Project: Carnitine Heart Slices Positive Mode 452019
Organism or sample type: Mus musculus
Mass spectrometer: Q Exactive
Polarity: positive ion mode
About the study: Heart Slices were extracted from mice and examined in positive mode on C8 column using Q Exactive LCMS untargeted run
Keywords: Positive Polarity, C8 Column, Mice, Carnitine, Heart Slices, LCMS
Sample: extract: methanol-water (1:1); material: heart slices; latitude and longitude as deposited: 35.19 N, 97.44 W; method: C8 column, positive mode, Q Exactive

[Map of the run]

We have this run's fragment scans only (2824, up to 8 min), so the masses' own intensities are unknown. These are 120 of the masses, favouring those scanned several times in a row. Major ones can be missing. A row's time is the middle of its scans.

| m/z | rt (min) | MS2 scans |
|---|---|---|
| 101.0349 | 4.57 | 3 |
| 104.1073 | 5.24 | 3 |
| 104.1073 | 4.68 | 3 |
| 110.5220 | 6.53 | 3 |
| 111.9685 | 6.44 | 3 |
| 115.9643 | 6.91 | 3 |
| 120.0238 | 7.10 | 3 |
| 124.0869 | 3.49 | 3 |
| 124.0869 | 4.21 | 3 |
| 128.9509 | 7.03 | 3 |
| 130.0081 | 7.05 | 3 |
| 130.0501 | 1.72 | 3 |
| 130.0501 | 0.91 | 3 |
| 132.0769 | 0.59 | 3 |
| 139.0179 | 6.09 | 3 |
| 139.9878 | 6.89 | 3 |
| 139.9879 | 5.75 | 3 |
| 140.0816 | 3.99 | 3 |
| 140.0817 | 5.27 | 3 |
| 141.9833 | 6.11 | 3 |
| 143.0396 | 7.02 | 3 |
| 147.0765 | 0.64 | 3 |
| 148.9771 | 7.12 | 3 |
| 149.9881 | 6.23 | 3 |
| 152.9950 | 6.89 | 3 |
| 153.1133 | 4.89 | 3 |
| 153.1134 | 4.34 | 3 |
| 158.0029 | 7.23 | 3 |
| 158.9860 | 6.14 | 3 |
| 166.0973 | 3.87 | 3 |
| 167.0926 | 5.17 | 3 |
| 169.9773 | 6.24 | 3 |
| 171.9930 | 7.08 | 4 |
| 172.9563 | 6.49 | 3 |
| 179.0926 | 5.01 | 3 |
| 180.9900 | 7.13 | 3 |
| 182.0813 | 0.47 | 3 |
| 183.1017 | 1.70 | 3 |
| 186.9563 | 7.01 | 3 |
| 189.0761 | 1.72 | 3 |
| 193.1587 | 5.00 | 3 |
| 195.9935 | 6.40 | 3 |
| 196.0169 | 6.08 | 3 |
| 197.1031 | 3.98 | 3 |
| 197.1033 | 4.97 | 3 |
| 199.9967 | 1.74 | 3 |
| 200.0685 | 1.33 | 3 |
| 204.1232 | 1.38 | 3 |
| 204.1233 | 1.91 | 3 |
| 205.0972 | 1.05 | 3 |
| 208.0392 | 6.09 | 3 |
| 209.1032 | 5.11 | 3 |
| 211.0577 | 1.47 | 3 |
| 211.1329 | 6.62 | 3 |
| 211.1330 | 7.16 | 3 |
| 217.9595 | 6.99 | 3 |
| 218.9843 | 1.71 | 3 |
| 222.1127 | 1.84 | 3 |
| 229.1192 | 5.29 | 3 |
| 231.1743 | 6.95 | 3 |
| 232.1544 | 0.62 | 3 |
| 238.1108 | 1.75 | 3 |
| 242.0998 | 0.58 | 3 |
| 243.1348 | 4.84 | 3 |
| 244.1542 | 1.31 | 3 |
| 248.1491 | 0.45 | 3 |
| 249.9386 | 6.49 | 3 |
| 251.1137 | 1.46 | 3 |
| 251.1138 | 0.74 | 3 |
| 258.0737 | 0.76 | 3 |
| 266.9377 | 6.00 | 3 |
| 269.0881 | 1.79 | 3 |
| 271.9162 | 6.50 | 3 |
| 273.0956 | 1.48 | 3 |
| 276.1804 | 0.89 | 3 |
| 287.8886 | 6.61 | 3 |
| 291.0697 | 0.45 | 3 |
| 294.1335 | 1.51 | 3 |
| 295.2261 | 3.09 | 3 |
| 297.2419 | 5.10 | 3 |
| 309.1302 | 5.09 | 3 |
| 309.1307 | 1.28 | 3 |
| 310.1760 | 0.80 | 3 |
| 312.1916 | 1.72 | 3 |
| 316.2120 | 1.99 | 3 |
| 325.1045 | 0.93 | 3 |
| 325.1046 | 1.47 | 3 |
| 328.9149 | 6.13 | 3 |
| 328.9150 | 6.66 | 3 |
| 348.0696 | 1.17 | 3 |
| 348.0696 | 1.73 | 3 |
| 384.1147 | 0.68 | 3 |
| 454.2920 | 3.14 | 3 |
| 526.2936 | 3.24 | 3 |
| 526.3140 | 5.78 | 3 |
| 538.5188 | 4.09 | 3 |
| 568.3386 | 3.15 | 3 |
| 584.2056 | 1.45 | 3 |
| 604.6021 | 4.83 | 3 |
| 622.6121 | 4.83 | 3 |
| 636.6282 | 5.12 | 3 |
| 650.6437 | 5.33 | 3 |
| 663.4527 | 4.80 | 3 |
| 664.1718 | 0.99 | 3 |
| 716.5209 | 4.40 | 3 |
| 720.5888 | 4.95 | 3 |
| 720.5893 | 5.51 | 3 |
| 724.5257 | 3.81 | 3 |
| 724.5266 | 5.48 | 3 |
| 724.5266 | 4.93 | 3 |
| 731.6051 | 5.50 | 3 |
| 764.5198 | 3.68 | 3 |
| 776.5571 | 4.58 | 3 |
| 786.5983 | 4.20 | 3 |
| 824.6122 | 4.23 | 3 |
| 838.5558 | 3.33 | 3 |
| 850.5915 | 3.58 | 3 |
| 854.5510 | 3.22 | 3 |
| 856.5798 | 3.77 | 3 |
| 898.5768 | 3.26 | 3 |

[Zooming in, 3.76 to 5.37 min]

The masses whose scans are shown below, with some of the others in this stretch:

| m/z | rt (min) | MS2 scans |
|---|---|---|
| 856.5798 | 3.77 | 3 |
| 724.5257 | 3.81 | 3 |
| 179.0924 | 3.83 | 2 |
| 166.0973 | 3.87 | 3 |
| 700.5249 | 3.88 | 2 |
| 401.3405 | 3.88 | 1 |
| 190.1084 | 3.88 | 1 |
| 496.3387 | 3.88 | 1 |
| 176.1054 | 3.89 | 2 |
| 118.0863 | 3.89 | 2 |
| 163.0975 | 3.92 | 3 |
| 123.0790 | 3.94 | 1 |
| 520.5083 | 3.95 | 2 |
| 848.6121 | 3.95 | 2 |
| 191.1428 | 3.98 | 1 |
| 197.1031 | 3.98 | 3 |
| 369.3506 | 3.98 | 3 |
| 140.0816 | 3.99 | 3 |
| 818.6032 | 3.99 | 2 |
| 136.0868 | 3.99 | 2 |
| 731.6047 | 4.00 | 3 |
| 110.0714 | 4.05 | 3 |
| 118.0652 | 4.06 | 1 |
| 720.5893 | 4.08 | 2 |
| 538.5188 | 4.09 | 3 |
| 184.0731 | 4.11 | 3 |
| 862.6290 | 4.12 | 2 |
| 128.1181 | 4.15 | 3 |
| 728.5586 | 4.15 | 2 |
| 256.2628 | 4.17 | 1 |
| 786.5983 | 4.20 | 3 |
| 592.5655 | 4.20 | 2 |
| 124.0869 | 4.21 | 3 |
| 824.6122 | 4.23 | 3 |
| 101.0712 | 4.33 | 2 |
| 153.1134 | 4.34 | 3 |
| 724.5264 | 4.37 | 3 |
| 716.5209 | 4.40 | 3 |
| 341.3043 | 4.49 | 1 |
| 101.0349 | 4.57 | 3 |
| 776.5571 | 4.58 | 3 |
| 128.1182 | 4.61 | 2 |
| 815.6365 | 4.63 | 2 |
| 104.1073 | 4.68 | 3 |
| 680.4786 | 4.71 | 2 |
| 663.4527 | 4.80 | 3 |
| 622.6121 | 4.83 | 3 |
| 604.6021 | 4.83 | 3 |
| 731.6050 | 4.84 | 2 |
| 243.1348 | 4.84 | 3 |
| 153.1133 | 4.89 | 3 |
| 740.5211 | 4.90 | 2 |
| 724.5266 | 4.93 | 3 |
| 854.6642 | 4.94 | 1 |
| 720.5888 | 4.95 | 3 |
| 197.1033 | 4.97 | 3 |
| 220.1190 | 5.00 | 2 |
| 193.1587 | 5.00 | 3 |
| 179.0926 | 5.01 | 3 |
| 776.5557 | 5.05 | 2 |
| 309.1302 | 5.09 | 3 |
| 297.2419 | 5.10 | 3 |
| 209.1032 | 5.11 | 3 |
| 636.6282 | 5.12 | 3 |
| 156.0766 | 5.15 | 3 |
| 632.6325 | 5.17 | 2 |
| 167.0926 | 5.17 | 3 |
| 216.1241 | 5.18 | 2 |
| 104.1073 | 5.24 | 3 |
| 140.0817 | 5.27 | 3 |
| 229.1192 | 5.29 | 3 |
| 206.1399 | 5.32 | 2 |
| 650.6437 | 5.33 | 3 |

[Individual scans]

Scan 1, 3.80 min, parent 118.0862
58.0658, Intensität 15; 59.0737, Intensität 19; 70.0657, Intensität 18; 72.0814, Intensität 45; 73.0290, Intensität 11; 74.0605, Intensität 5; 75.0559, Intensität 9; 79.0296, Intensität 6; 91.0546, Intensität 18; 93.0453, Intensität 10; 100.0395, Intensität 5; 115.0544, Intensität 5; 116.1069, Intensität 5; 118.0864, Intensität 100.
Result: Composition C5H12NO2+; not identified further. Estimated probability 1.00.
Assigned peaks:
m/z 118.0864 C5H12NO2+ (precursor)
m/z 74.0605 C3H8NO+ loss of C2H4O
m/z 73.0290 C3H5O2+ loss of C2H7N
m/z 72.0814 C4H10N+ loss of CH2O2
m/z 70.0657 C4H8N+ loss of CH4O2
m/z 58.0658 C3H8N+ loss of C2H4O2

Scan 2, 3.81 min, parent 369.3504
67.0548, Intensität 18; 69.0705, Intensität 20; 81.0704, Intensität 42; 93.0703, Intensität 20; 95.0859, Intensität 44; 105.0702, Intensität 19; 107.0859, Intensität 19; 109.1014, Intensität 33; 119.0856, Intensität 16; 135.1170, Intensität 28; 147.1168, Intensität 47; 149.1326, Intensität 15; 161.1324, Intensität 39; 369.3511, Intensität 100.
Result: Composition C27H45+; not identified further. Estimated probability 1.00. Likely class: Steroids and steroid derivatives.
Assigned peaks:
m/z 369.3511 C27H45+ (precursor)
m/z 161.1324 C12H17+
m/z 149.1326 C11H17+
m/z 147.1168 C11H15+
m/z 135.1170 C10H15+
m/z 119.0856 C9H11+
m/z 109.1014 C8H13+
m/z 107.0859 C8H11+
m/z 105.0702 C8H9+
m/z 95.0859 C7H11+
m/z 93.0703 C7H9+
m/z 81.0704 C6H9+
m/z 69.0705 C5H9+
m/z 67.0548 C5H7+

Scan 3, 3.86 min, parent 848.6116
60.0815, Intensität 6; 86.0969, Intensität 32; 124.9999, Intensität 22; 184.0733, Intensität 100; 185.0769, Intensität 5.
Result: Composition C49H87NO8P+; not identified further. Estimated probability 0.99.
Assigned peaks:
m/z 124.9999 C2H6O4P+
m/z 86.0969 C5H12N+
m/z 60.0815 C3H10N+

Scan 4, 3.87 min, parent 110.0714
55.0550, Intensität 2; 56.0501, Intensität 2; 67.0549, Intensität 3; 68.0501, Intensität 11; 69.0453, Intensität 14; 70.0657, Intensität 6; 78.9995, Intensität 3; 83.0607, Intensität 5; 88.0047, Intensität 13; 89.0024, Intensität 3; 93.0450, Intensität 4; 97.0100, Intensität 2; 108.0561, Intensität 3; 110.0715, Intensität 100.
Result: Composition C5H8N3+; not identified further. Estimated probability 1.00.
Assigned peaks:
m/z 93.0450 C5H5N2+ loss of NH3
m/z 83.0607 C4H7N2+ loss of HCN
m/z 70.0657 C4H8N+ loss of CN2
m/z 69.0453 C3H5N2+ loss of C2H3N
m/z 68.0501 C4H6N+ loss of CH2N2
m/z 56.0501 C3H6N+ loss of C2H2N2
m/z 55.0550 C4H7+ loss of CHN3

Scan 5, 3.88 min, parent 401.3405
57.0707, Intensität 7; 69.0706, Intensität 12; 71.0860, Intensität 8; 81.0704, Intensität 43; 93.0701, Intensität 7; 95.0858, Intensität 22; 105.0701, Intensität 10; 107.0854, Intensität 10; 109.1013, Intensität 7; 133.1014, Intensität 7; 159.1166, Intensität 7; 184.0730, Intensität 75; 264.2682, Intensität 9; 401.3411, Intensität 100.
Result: Low-mass fragments fit 159.1166 C12H15+, 133.1014 C10H13+, 109.1013 C8H13+, 107.0854 C8H11+, 105.0701 C8H9+, 95.0858 C7H11+, 93.0701 C7H9+, 81.0704 C6H9+, 71.0860 C5H11+, 69.0706 C5H9+, 57.0707 C4H9+. Formula: undetermined. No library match.

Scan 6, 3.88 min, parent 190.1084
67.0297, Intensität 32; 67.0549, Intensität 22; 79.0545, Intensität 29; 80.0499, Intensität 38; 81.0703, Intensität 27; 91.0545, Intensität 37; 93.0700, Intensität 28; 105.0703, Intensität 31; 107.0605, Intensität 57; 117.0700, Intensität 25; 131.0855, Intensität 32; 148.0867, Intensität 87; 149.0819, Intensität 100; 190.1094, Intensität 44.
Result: Ion formula probably C9H12N5+. Estimated probability 0.78.
Assigned peaks:
m/z 190.1094 C9H12N5+ (precursor)
m/z 149.0819 C7H9N4+ loss of C2H3N
m/z 148.0867 C8H10N3+ loss of CH2N2
m/z 107.0605 C6H7N2+ loss of C3H5N3
m/z 81.0703 C6H9+
m/z 80.0499 C5H6N+
m/z 79.0545 C6H7+
m/z 67.0549 C5H7+
m/z 67.0297 C3H3N2+

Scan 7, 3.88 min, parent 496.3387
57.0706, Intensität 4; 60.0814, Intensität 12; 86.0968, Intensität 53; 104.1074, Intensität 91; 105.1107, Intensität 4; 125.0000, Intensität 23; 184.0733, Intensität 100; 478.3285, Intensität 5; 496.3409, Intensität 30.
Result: lysophosphatidylcholine; LPC 16:0; C24H50NO7P; [M+H]+.
Assigned peaks:
m/z 496.3409 C24H51NO7P+ (precursor)
m/z 478.3285 C24H49NO6P+ loss of H2O
m/z 125.0000 C2H6O4P+
m/z 104.1074 C5H14NO+
m/z 86.0968 C5H12N+
m/z 60.0814 C3H10N+
m/z 57.0706 C4H9+

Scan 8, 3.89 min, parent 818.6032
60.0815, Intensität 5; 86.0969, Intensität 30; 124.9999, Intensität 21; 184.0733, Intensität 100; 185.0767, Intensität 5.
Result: ether phosphatidylcholine; PC O-40:7; C48H84NO7P; [M+H]+.
Assigned peaks:
m/z 124.9999 C2H6O4P+
m/z 86.0969 C5H12N+
m/z 60.0815 C3H10N+

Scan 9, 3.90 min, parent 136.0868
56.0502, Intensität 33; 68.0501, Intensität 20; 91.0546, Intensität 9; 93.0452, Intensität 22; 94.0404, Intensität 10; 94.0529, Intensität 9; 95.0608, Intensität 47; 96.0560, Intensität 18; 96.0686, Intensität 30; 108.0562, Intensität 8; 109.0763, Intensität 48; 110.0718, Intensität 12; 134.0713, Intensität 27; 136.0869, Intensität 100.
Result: Composition C7H10N3+; not identified further. Estimated probability 0.97.
Assigned peaks:
m/z 136.0869 C7H10N3+ (precursor)
m/z 110.0718 C5H8N3+ loss of C2H2
m/z 109.0763 C6H9N2+ loss of HCN
m/z 108.0562 C5H6N3+ loss of C2H4
m/z 96.0560 C4H6N3+ loss of C3H4
m/z 95.0608 C5H7N2+ loss of C2H3N
m/z 94.0529 C5H6N2+•
m/z 94.0404 C4H4N3+ loss of C3H6
m/z 93.0452 C5H5N2+ loss of C2H5N
m/z 68.0501 C4H6N+ loss of C3H4N2
m/z 56.0502 C3H6N+ loss of C4H4N2

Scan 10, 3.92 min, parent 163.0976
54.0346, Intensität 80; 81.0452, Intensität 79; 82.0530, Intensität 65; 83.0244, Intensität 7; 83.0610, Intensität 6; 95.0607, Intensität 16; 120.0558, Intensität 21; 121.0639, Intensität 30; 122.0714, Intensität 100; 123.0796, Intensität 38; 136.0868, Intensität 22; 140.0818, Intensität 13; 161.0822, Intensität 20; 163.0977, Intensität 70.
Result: Composition C8H11N4+; not identified further. Estimated probability 1.00.
Assigned peaks:
m/z 163.0977 C8H11N4+ (precursor)
m/z 136.0868 C7H10N3+ loss of HCN
m/z 123.0796 C6H9N3+•
m/z 122.0714 C6H8N3+ loss of C2H3N
m/z 121.0639 C6H7N3+•
m/z 120.0558 C6H6N3+ loss of C2H5N
m/z 95.0607 C5H7N2+ loss of C3H4N2
m/z 83.0610 C4H7N2+ loss of C4H4N2
m/z 81.0452 C4H5N2+ loss of C4H6N2
m/z 54.0346 C3H4N+

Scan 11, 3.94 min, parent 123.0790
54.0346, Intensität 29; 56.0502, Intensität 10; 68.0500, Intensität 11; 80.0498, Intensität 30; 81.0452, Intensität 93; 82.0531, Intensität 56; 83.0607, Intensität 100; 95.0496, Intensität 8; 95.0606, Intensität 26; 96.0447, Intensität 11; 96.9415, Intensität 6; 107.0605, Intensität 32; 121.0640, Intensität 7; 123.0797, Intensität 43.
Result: Low-mass fragments fit 107.0605 C6H7N2+, 95.0606 C5H7N2+, 95.0496 C6H7O+, 83.0607 C4H7N2+, 81.0452 C4H5N2+, 80.0498 C5H6N+, 68.0500 C4H6N+, 56.0502 C3H6N+, 54.0346 C3H4N+. Formula: undetermined. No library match.

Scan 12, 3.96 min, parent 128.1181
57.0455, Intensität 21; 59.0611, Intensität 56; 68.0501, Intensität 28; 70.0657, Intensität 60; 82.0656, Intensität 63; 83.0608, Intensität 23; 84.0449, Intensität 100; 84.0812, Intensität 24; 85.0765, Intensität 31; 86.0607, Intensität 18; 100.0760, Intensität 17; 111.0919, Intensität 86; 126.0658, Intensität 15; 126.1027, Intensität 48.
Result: Composition C6H14N3+; not identified further. Estimated probability 0.99.
Assigned peaks:
m/z 111.0919 C6H11N2+ loss of NH3
m/z 85.0765 C4H9N2+ loss of C2H5N
m/z 84.0812 C5H10N+ loss of CH4N2
m/z 83.0608 C4H7N2+ loss of C2H7N
m/z 82.0656 C5H8N+ loss of CH6N2
m/z 70.0657 C4H8N+ loss of C2H6N2
m/z 68.0501 C4H6N+ loss of C2H8N2
m/z 59.0611 C2H7N2+ loss of C4H7N
m/z 57.0455 C2H5N2+ loss of C4H9N

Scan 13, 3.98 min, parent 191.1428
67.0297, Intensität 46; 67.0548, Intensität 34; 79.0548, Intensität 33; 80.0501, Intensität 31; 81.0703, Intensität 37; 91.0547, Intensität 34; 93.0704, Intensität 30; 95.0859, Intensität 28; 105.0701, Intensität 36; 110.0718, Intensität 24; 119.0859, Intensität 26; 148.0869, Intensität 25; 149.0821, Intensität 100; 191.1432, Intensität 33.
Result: Ion formula probably C13H19O+. Estimated probability 0.83.
Assigned peaks:
m/z 191.1432 C13H19O+ (precursor)
m/z 119.0859 C9H11+ loss of C4H8O
m/z 105.0701 C8H9+ loss of C5H10O
m/z 95.0859 C7H11+ loss of C6H8O
m/z 93.0704 C7H9+ loss of C6H10O
m/z 91.0547 C7H7+
m/z 81.0703 C6H9+
m/z 79.0548 C6H7+
m/z 67.0548 C5H7+

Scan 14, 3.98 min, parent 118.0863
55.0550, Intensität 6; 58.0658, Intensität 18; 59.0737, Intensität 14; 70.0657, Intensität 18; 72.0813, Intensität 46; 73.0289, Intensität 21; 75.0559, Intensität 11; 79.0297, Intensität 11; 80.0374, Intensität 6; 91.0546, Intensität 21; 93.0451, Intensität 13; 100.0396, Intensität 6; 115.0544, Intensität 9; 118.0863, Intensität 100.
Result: Composition C5H12NO2+; not identified further. Estimated probability 0.96.
Assigned peaks:
m/z 118.0863 C5H12NO2+ (precursor)
m/z 73.0289 C3H5O2+ loss of C2H7N
m/z 72.0813 C4H10N+ loss of CH2O2
m/z 70.0657 C4H8N+ loss of CH4O2
m/z 58.0658 C3H8N+ loss of C2H4O2
m/z 55.0550 C4H7+ loss of CH5NO2

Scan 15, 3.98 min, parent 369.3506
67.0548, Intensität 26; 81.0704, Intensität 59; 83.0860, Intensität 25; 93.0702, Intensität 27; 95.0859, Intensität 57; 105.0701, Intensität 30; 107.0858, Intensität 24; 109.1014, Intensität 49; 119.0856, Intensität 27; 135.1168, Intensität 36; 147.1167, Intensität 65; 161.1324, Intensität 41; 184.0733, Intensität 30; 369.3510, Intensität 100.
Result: Formula only (level 4): ion C27H45+; adduct uncertain.
Assigned peaks:
m/z 369.3510 C27H45+ (precursor)
m/z 161.1324 C12H17+
m/z 147.1167 C11H15+
m/z 135.1168 C10H15+
m/z 119.0856 C9H11+
m/z 109.1014 C8H13+
m/z 107.0858 C8H11+
m/z 105.0701 C8H9+
m/z 95.0859 C7H11+
m/z 93.0702 C7H9+
m/z 83.0860 C6H11+
m/z 81.0704 C6H9+
m/z 67.0548 C5H7+

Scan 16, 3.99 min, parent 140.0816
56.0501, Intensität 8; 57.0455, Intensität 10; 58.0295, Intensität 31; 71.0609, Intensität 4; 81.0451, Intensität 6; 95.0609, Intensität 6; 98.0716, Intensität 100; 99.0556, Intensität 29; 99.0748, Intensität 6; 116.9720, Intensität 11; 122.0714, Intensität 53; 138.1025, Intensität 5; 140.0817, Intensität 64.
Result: C6H10N3O+; most likely C6H9N3O as [M+H]+. No structure assigned. Estimated probability 0.85.
Assigned peaks:
m/z 140.0817 C6H10N3O+ (precursor)
m/z 122.0714 C6H8N3+ loss of H2O
m/z 99.0556 C4H7N2O+ loss of C2H3N
m/z 98.0716 C4H8N3+ loss of C2H2O
m/z 95.0609 C5H7N2+ loss of CH3NO
m/z 81.0451 C4H5N2+ loss of C2H5NO
m/z 71.0609 C3H7N2+ loss of C3H3NO
m/z 58.0295 C2H4NO+ loss of C4H6N2
m/z 57.0455 C2H5N2+ loss of C4H5NO
m/z 56.0501 C3H6N+ loss of C3H4N2O

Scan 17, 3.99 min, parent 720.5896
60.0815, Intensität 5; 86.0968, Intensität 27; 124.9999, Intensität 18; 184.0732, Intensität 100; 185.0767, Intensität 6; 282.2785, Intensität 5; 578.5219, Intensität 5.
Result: ether phosphatidylcholine; PC O-32:0; C40H82NO7P; [M+H]+. Sum composition; the individual chains are not resolved.
Assigned peaks:
m/z 282.2785 C18H36NO+
m/z 124.9999 C2H6O4P+
m/z 86.0968 C5H12N+
m/z 60.0815 C3H10N+

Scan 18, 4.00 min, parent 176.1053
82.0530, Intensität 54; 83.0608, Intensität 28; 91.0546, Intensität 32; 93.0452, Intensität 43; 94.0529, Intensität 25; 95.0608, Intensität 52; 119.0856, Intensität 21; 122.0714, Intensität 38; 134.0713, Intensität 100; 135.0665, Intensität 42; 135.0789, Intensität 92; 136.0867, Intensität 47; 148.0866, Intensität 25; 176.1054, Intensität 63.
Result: Low-mass fragments fit 148.0866 C8H10N3+, 136.0867 C7H10N3+, 134.0713 C7H8N3+, 122.0714 C6H8N3+, 119.0856 C9H11+, 83.0608 C4H7N2+. Formula: undetermined. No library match.

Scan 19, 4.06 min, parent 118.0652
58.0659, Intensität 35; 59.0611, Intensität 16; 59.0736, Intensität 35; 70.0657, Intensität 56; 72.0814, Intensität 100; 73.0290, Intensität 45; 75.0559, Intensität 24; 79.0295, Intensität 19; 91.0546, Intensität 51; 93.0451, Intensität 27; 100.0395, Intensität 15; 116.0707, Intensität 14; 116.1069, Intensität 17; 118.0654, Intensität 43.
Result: Composition C8H8N+; not identified further.

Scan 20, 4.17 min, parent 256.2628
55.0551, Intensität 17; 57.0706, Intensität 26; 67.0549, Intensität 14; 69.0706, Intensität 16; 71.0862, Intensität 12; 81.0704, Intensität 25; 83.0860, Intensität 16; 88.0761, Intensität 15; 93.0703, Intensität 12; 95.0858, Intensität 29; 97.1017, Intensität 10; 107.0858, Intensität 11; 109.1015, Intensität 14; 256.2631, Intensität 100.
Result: Tentatively Palmitamide, CCCCCCCCCCCCCCCC(N)=O or a related isomer (C16H33NO, [M+H]+). Estimated probability 0.59.
Assigned peaks:
m/z 256.2631 C16H34NO+ (precursor)
m/z 109.1015 C8H13+
m/z 107.0858 C8H11+
m/z 97.1017 C7H13+
m/z 95.0858 C7H11+
m/z 93.0703 C7H9+
m/z 88.0761 C4H10NO+
m/z 83.0860 C6H11+
m/z 81.0704 C6H9+
m/z 71.0862 C5H11+
m/z 69.0706 C5H9+
m/z 67.0549 C5H7+
m/z 57.0706 C4H9+
m/z 55.0551 C4H7+

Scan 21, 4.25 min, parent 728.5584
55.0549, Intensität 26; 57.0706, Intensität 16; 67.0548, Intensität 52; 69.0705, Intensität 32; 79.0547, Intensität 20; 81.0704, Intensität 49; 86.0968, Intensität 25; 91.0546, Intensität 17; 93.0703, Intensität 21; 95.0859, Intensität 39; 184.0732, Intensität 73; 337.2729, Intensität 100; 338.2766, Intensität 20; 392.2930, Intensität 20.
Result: Composition C41H79NO7P+; not identified further. Estimated probability 0.94. Likely class: Glycerophospholipids.
Assigned peaks:
m/z 392.2930 C20H43NO4P+
m/z 95.0859 C7H11+
m/z 93.0703 C7H9+
m/z 91.0546 C7H7+
m/z 86.0968 C5H12N+
m/z 81.0704 C6H9+
m/z 79.0547 C6H7+
m/z 69.0705 C5H9+
m/z 67.0548 C5H7+
m/z 57.0706 C4H9+
m/z 55.0549 C4H7+

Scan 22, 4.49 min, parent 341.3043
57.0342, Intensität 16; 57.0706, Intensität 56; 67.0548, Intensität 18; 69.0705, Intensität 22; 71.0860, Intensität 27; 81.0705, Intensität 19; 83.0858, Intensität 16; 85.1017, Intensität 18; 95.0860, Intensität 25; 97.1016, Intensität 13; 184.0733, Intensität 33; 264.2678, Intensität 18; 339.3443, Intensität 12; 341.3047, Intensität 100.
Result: Low-mass fragments fit 97.1016 C7H13+, 95.0860 C7H11+, 85.1017 C6H13+, 83.0858 C6H11+, 81.0705 C6H9+, 71.0860 C5H11+, 69.0705 C5H9+, 67.0548 C5H7+, 57.0706 C4H9+, 57.0342 C3H5O+. Formula: undetermined. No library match.

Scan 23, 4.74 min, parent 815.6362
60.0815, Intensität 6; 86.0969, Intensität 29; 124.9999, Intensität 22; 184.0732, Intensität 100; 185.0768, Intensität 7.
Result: Tentatively the lipid PC 38:2 (C46H88NO8P, [M+H]+). What was isolated is the M+1 isotope of that ion. Estimated probability 0.68.

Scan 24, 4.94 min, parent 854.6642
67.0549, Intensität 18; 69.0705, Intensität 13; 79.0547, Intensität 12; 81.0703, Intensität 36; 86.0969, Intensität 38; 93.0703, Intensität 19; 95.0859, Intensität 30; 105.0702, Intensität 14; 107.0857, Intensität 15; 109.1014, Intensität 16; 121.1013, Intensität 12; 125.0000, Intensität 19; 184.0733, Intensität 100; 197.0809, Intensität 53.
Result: Low-mass fragments fit 121.1013 C9H13+, 109.1014 C8H13+, 107.0857 C8H11+, 105.0702 C8H9+, 95.0859 C7H11+, 93.0703 C7H9+, 86.0969 C5H12N+, 81.0703 C6H9+, 79.0547 C6H7+, 69.0705 C5H9+, 67.0549 C5H7+. Formula: undetermined. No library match.

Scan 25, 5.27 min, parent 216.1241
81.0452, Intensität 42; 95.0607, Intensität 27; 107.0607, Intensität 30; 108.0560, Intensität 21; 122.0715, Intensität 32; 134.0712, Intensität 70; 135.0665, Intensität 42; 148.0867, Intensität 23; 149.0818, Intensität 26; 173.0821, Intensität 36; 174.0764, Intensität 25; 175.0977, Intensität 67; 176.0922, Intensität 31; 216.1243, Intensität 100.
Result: Composition C11H14N5+; not identified further. A better scan would help confirm this. Estimated probability 0.94.
Assigned peaks:
m/z 216.1243 C11H14N5+ (precursor)
m/z 175.0977 C9H11N4+ loss of C2H3N
m/z 173.0821 C9H9N4+ loss of C2H5N
m/z 149.0818 C7H9N4+ loss of C4H5N
m/z 148.0867 C8H10N3+ loss of C3H4N2
m/z 135.0665 C6H7N4+ loss of C5H7N
m/z 134.0712 C7H8N3+ loss of C4H6N2
m/z 122.0715 C6H8N3+ loss of C5H6N2
m/z 108.0560 C5H6N3+
m/z 107.0607 C6H7N2+
m/z 95.0607 C5H7N2+
m/z 81.0452 C4H5N2+

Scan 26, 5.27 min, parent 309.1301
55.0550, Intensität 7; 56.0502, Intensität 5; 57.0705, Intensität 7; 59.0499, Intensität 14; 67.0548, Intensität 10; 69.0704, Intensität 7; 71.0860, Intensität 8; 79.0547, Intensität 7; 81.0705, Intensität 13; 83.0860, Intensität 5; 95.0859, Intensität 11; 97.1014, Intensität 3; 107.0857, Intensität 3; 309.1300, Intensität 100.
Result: Ion formula probably C14H22NaO6+. Another ion of the same compound would help confirm this. Estimated probability 0.71.
Assigned peaks:
m/z 309.1300 C14H22NaO6+ (precursor)
m/z 107.0857 C8H11+
m/z 97.1014 C7H13+
m/z 95.0859 C7H11+
m/z 83.0860 C6H11+
m/z 81.0705 C6H9+
m/z 79.0547 C6H7+
m/z 71.0860 C5H11+
m/z 69.0704 C5H9+
m/z 67.0548 C5H7+
m/z 59.0499 C3H7O+
m/z 57.0705 C4H9+
m/z 55.0550 C4H7+

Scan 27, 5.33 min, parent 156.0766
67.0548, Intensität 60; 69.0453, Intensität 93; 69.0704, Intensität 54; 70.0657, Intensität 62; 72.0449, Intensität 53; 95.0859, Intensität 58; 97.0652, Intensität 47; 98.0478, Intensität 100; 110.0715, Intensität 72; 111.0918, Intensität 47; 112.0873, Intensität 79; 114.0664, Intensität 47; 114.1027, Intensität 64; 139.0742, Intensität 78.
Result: C6H10N3O2+; most likely C6H9N3O2 as [M+H]+. No structure assigned. Estimated probability 0.71.
Assigned peaks:
m/z 139.0742 C6H9N3O+•
m/z 114.0664 C4H8N3O+ loss of C2H2O
m/z 112.0873 C5H10N3+ loss of CO2
m/z 110.0715 C5H8N3+ loss of CH2O2
m/z 72.0449 C3H6NO+ loss of C3H4N2O
m/z 70.0657 C4H8N+ loss of C2H2N2O2
m/z 69.0704 C5H9+ loss of CHN3O2
m/z 69.0453 C3H5N2+ loss of C3H5NO2
m/z 67.0548 C5H7+ loss of CH3N3O2

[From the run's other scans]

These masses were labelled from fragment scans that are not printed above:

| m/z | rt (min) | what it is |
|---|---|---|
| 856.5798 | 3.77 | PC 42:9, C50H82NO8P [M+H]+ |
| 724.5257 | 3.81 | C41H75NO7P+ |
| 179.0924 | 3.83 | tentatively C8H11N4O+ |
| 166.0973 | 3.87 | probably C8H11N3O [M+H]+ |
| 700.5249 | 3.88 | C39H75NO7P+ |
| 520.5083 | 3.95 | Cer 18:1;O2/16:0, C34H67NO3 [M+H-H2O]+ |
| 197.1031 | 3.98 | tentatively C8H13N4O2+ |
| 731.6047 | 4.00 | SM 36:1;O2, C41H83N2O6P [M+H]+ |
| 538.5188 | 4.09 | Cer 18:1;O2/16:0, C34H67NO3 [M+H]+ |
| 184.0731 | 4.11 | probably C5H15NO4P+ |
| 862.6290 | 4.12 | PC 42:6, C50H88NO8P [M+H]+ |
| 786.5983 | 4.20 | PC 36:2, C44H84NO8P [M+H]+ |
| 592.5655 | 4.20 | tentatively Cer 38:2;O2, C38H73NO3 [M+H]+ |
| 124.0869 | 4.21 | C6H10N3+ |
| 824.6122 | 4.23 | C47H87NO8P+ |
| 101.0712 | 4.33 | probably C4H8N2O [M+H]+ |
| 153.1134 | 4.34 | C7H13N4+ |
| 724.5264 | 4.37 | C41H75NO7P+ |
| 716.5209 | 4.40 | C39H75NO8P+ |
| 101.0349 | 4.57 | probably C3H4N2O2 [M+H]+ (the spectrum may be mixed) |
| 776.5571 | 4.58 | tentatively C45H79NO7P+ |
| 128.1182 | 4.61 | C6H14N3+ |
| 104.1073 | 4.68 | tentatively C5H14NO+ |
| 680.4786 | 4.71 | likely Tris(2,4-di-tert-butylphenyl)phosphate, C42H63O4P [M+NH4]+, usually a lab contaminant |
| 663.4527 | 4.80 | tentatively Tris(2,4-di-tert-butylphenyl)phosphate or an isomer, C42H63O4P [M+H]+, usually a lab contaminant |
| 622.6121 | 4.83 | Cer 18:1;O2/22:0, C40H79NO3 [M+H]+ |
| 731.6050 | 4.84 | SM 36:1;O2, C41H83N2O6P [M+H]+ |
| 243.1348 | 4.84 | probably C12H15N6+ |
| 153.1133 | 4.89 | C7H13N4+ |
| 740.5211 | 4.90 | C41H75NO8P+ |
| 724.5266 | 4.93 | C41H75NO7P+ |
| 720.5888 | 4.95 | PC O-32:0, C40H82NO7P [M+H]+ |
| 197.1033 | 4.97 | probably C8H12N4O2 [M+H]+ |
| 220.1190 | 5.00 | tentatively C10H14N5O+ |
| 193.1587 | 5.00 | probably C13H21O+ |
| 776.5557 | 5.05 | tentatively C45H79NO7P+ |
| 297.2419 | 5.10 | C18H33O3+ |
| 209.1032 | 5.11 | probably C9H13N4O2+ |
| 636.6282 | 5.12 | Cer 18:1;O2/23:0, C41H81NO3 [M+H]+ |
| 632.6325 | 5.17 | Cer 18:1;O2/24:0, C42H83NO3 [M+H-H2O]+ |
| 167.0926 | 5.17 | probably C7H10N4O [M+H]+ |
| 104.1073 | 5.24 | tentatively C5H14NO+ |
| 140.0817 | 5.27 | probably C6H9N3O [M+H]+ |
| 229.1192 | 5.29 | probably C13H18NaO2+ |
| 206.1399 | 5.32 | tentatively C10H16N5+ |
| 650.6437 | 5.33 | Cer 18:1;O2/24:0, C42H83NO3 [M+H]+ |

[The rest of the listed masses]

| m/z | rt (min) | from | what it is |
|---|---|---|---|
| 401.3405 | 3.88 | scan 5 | unknown |
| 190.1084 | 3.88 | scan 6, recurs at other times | tentatively C9H12N5+ (perhaps background, or a peak's tail) |
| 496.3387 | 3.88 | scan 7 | LPC 16:0, C24H50NO7P [M+H]+ |
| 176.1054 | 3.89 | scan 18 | unknown |
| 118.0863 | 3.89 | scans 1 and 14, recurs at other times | C5H12NO2+ (perhaps background, or a peak's tail) |
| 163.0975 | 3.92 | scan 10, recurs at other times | C8H11N4+ (perhaps background, or a peak's tail) |
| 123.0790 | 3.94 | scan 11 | unknown |
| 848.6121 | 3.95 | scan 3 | C49H87NO8P+ |
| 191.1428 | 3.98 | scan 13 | tentatively C13H19O+ |
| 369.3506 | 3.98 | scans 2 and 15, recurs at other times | C27H45+ (perhaps background, or a peak's tail) |
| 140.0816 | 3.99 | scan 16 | probably C6H9N3O [M+H]+ |
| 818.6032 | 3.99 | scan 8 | PC O-40:7, C48H84NO7P [M+H]+ |
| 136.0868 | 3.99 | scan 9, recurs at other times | C7H10N3+ (perhaps background, or a peak's tail) |
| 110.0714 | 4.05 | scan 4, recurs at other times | C5H8N3+ (perhaps background, or a peak's tail) |
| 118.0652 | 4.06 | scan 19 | probably C8H8N+ |
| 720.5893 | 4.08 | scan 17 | PC O-32:0, C40H82NO7P [M+H]+ |
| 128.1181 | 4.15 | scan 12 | C6H14N3+ |
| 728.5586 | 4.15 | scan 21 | C41H79NO7P+ |
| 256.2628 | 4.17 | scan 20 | tentatively Palmitamide or an isomer, C16H33NO [M+H]+, usually a lab contaminant |
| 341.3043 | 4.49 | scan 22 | unknown |
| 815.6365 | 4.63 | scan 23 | perhaps an isotope peak of C46H89NO8P+ |
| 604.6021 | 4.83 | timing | probably [M+H-H2O]+ of the molecule that gives 622.6121 (Cer 18:1;O2/22:0) |
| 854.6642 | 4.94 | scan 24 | unknown |
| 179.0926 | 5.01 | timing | probably [M+H-H2O]+ of the molecule that gives 197.1033 (C8H12N4O2) |
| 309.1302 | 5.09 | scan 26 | tentatively C14H22NaO6+ |
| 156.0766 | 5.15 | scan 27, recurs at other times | probably C6H9N3O2 [M+H]+ (perhaps background, or a peak's tail) |
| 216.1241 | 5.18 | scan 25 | probably C11H14N5+ |

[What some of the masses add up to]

- At 4.83 min, 2 masses probably come from one molecule, Cer 18:1;O2/22:0 (C40H79NO3): 622.6121 [M+H]+ and 604.6021 [M+H-H2O]+.
- At 4.97 min, 2 masses probably come from one molecule, C8H12N4O2: 197.1033 [M+H]+ and 179.0926 [M+H-H2O]+.